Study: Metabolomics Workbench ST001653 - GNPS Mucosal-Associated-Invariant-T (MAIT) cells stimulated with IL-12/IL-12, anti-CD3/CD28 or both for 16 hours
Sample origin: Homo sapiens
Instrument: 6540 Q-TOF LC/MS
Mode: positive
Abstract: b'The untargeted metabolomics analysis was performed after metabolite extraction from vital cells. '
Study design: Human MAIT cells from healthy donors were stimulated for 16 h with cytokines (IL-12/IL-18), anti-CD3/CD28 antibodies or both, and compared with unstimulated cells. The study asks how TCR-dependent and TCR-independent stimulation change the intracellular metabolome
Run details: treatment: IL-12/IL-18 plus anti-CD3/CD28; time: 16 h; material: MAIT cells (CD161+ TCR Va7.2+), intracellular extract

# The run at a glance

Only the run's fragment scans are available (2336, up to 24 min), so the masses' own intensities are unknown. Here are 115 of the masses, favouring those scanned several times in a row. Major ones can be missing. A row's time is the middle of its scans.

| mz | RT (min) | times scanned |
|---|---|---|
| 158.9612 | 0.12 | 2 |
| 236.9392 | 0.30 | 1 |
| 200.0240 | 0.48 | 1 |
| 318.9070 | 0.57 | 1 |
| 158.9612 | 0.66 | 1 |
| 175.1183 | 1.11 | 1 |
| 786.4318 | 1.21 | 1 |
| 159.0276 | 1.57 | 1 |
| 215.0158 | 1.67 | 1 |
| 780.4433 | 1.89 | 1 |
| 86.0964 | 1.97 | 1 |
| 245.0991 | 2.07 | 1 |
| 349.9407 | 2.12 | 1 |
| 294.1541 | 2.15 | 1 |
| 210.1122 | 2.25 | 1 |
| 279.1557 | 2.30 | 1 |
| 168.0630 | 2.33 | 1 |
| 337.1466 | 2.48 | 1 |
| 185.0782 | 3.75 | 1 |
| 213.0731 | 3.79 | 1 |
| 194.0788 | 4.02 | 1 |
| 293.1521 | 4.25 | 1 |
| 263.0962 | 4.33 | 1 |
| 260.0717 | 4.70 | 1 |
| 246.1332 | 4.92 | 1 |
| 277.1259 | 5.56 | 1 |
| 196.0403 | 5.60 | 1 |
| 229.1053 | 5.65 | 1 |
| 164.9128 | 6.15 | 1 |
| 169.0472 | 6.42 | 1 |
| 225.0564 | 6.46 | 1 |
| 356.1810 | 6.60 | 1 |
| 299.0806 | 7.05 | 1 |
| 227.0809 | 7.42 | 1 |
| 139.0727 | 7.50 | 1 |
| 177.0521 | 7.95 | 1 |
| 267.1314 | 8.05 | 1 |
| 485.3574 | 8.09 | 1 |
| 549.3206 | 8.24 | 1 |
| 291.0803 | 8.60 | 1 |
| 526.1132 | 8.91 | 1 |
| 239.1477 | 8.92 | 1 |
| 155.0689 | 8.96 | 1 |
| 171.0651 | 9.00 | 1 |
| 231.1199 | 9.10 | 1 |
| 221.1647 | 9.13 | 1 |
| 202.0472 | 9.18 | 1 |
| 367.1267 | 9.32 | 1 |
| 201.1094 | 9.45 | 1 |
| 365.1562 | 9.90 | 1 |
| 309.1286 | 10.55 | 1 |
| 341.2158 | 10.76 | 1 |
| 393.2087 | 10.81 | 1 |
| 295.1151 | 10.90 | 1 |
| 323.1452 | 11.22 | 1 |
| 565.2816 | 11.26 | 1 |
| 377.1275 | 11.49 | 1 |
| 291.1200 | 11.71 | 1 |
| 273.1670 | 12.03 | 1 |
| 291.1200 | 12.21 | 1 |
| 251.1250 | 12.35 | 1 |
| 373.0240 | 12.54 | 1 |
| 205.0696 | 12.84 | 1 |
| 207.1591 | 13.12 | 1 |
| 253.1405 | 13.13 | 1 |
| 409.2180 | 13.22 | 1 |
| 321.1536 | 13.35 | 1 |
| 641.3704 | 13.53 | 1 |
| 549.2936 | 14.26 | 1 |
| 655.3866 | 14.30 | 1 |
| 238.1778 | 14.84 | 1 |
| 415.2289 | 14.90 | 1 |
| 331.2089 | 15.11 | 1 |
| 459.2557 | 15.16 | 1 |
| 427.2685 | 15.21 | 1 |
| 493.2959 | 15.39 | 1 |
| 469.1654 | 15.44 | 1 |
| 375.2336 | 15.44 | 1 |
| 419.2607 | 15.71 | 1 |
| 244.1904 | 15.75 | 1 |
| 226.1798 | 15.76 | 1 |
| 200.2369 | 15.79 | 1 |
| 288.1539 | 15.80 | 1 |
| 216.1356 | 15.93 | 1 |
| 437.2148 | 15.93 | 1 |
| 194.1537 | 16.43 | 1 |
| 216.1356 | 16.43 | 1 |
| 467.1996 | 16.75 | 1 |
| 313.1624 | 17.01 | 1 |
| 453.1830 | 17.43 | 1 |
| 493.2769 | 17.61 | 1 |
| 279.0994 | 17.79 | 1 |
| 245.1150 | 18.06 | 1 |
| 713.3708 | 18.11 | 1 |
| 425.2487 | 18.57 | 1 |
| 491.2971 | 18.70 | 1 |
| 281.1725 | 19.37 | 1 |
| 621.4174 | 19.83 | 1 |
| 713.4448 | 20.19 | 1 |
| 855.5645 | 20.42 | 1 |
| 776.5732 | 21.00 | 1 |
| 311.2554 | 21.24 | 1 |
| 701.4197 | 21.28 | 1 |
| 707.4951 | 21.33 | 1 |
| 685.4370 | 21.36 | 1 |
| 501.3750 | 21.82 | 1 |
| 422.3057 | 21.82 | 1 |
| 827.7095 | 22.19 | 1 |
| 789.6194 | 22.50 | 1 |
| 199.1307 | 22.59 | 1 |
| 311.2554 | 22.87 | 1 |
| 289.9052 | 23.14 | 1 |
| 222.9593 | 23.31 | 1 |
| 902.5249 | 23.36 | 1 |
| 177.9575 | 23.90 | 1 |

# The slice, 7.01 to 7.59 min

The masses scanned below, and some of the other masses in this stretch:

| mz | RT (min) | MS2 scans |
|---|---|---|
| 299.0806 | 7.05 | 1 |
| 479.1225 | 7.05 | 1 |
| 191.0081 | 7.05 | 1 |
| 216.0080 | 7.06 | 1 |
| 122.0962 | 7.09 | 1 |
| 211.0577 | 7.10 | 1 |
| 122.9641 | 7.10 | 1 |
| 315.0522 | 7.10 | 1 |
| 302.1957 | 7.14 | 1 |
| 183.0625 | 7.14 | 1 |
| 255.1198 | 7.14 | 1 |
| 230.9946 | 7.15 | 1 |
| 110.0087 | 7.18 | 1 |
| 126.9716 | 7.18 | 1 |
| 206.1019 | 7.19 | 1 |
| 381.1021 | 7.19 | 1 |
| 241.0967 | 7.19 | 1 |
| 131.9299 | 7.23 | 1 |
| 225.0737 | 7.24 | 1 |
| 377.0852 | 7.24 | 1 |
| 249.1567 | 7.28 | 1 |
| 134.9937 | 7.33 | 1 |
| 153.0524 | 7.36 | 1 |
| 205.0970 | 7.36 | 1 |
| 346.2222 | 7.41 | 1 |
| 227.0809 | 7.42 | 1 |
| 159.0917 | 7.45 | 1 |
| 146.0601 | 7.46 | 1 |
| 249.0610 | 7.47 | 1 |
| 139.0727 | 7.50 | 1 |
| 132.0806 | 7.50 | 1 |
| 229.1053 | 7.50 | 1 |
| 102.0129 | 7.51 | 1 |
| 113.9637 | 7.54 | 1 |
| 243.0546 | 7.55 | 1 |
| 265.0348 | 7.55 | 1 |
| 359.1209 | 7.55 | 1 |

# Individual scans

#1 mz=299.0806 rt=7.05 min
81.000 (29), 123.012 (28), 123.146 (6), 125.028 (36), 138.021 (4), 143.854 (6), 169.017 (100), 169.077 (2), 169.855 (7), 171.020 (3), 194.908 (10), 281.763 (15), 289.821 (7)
Tentative formulas, best first: C11H15N4O4S+ 0.32.

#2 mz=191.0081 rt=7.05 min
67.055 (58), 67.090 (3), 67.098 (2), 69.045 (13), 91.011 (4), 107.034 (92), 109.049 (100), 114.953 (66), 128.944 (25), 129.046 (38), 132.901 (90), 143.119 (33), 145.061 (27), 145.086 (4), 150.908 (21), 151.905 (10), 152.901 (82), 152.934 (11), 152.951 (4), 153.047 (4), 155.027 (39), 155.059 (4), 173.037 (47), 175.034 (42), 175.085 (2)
Not annotated.

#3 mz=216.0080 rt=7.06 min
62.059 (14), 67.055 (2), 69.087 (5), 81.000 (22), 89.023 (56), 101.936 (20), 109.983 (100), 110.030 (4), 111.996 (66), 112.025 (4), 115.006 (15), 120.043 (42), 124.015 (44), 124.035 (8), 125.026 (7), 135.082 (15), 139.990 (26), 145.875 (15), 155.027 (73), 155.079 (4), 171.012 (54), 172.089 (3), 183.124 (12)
By mass alone: 89.023 C3H5O3+.

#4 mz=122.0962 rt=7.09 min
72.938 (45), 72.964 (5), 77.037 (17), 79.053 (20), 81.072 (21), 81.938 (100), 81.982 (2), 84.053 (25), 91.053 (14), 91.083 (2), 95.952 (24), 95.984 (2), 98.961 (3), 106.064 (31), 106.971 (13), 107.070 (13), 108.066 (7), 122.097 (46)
Ion formula probably C8H12N+. Much of the strong signal is not assigned to this ion.

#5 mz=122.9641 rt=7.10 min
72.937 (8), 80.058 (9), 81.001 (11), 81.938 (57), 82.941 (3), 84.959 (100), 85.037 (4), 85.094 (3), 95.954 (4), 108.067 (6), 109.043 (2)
Reads as inorganic or metal-containing ion. (p = 0.80)

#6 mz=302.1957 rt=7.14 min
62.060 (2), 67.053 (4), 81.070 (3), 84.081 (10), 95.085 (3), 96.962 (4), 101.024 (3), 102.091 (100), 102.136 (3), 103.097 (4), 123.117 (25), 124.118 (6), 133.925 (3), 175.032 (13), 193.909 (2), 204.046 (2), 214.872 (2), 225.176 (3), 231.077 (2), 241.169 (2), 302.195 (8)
[M+H]+ of C15H27NO5; best candidate, uncertain: CC1(C)CC(OC(=O)CCC(=O)O)CC(C)(C)N1CCO. (p = 0.62).
Structure candidates for C15H27NO5 [M+H]+, most likely first: 0.62 CC1(C)CC(OC(=O)CCC(=O)O)CC(C)(C)N1CCO; 0.05 CC1(C)CC(O)CC(C)(C)N1CCOC(=O)CCC(=O)O; 0.04 CCON1C(C)(C)CC(OC(=O)CCC(=O)O)CC1(C)C; 0.03 CC(O)N1C(C)(C)CC(OC(=O)CCC(=O)O)CC1(C)C; 0.26 not listed
Fragment ions: 84.081 C5H10N+; 102.091 C5H12NO+; 123.117 C9H15+ loss of C6H13NO5; 302.195 C15H28NO5+ precursor

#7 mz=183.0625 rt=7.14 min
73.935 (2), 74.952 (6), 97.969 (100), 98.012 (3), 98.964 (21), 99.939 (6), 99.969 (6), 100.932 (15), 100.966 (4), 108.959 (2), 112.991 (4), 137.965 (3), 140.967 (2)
Reads as inorganic or metal-containing ion. (p = 0.80)

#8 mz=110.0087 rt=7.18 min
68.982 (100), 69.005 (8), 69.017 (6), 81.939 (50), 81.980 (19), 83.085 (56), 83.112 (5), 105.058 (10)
Reads as inorganic or metal-containing ion. (p = 0.80)

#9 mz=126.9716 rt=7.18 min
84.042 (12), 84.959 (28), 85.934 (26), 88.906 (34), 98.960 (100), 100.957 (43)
Reads as inorganic or metal-containing ion. (p = 0.65)

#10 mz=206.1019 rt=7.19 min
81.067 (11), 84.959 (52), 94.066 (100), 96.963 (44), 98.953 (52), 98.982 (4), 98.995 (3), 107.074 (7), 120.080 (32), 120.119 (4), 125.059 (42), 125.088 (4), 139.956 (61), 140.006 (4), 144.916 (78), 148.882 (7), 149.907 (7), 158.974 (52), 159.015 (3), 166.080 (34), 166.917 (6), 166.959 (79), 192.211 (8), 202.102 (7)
By mass alone: 94.066 C6H8N+.

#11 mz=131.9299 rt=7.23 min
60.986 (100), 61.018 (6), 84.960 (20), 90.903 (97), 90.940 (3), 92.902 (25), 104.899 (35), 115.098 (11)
Reads as inorganic or metal-containing ion. (p = 0.65)

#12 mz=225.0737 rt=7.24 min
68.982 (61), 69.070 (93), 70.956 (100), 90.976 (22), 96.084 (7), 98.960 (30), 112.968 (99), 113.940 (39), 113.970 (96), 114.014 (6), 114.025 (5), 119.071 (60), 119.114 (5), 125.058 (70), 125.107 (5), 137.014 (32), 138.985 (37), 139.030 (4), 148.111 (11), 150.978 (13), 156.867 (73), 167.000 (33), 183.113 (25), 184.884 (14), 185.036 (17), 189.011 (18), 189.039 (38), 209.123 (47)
By mass alone: 119.071 C5H11O3+, 69.070 C5H9+.

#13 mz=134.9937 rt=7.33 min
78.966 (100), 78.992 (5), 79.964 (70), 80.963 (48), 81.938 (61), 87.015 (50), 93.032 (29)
Reads as inorganic or metal-containing ion. (p = 0.65)

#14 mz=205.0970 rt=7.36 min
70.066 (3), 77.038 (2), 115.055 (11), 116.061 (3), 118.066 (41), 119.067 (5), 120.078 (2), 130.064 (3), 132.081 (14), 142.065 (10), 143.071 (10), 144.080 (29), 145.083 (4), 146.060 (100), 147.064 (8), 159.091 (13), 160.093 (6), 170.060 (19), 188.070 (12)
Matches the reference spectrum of Tryptophan. Formula C11H12N2O2, ion [M+H]+, structure NC(Cc1c[nH]c2ccccc12)C(=O)O. (Organoheterocyclic compounds > Indoles and derivatives).
Fragment ions: 115.055 C9H7+ loss of C2H6N2O2; 118.066 C8H8N+ (piece *c1c[nH]c2ccccc12); 130.064 C9H8N+ indolylmethyl (quinolinium); 132.081 C9H10N+ (piece *Cc1c[nH]c2ccccc12); 142.065 C10H8N+ loss of CH5NO2; 144.080 C10H10N+ loss of CH3NO2; 146.060 C9H8NO+ loss of C2H5NO; 159.091 C10H11N2+ tryptophan immonium; 170.060 C11H8NO+ loss of H2O + NH3; 188.070 C11H10NO2+ loss of NH3

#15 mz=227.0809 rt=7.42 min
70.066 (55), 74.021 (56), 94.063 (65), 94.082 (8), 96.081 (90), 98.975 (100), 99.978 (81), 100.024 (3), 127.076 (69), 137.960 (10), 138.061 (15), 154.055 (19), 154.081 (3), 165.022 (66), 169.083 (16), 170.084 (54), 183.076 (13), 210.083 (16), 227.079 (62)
By mass alone: 96.081 C6H10N+, 70.066 C4H8N+.

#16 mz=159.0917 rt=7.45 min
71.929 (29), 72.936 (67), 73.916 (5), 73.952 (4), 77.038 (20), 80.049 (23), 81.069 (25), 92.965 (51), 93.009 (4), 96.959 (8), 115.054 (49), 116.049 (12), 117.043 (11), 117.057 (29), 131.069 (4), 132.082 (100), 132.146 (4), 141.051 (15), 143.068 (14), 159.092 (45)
Likely formula C10H10N2 ([M+H]+, ion C10H11N2+).

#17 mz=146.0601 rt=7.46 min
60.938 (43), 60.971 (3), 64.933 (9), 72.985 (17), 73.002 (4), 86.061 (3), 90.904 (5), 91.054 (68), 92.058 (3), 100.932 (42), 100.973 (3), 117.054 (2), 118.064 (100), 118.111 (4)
The ion is C9H8NO+.

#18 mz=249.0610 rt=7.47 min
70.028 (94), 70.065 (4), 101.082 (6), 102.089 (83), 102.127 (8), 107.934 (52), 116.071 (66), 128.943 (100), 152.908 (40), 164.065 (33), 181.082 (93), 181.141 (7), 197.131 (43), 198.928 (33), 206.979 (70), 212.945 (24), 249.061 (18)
By mass alone: 70.028 C3H4NO+.

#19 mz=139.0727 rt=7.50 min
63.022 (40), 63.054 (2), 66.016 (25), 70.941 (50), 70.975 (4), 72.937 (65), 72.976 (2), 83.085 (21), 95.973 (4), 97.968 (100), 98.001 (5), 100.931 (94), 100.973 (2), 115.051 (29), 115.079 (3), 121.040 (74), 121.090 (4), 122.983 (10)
By mass alone: 83.085 C6H11+, 63.022 C5H3+.

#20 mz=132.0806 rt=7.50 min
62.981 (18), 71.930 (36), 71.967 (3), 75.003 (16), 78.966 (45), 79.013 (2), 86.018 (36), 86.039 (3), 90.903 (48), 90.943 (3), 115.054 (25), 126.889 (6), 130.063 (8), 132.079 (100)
Losses from the precursor: NH3 to 115.054. By mass alone: 115.054 C9H7+.

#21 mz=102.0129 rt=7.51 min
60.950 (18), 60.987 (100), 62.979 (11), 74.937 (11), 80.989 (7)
Reads as inorganic or metal-containing ion. This scan alone may not settle the call. (p = 0.78)

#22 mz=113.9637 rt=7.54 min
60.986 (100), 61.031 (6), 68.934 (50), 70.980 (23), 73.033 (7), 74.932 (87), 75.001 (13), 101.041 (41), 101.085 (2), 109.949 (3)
Reads as inorganic or metal-containing ion. (p = 0.65)

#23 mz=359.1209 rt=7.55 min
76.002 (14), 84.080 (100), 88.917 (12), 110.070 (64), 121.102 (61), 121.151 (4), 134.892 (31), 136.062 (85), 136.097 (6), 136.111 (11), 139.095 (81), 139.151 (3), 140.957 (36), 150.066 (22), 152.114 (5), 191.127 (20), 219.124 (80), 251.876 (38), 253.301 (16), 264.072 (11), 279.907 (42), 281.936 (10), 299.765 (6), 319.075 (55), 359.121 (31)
By mass alone: 136.097 C5H14NO3+, 110.070 C5H8N3+, 84.080 C5H10N+.

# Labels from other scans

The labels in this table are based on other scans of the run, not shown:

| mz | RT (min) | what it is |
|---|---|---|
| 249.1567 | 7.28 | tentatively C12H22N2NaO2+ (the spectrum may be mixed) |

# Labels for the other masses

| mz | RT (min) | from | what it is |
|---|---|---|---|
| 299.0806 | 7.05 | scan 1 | unassigned |
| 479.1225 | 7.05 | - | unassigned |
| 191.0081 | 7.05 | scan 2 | unassigned |
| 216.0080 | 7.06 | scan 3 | unassigned |
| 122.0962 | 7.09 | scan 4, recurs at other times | tentatively C8H12N+ (the spectrum may be mixed) (perhaps background, or a peak's tail) |
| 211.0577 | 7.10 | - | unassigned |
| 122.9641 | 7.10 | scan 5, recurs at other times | probably an inorganic or metal-containing ion (perhaps background, or a peak's tail) |
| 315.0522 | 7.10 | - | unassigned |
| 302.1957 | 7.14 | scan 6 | tentatively CC1(C)CC(OC(=O)CCC(=O)O)CC(C)(C)N1CCO, C15H27NO5 [M+H]+, usually a lab contaminant |
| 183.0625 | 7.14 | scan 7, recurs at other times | probably an inorganic or metal-containing ion (perhaps background, or a peak's tail) |
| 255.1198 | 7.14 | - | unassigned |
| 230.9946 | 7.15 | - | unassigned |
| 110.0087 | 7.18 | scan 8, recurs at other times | probably an inorganic or metal-containing ion (perhaps background, or a peak's tail) |
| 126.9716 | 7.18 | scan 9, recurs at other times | probably an inorganic or metal-containing ion (perhaps background, or a peak's tail) |
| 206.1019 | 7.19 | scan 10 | unassigned |
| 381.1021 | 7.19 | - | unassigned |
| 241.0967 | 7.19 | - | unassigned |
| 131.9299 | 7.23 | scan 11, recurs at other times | probably an inorganic or metal-containing ion (perhaps background, or a peak's tail) |
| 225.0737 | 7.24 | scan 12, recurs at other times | unassigned (perhaps background, or a peak's tail) |
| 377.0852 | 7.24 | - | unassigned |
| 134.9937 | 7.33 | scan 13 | probably an inorganic or metal-containing ion |
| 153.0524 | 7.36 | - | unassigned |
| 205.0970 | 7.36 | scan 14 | putatively Tryptophan, C11H12N2O2 [M+H]+ |
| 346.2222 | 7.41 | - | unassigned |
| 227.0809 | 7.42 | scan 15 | unassigned |
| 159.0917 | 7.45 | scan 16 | probably C10H10N2 [M+H]+ |
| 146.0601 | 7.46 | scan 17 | probably C9H8NO+ |
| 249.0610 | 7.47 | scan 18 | unassigned |
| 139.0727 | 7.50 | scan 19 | unassigned |
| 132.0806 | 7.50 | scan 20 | unassigned |
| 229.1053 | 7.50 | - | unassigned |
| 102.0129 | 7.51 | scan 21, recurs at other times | probably an inorganic or metal-containing ion (perhaps background, or a peak's tail) |
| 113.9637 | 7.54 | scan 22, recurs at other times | probably an inorganic or metal-containing ion (perhaps background, or a peak's tail) |
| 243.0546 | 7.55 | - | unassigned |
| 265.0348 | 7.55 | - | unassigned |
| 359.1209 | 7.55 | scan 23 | unassigned |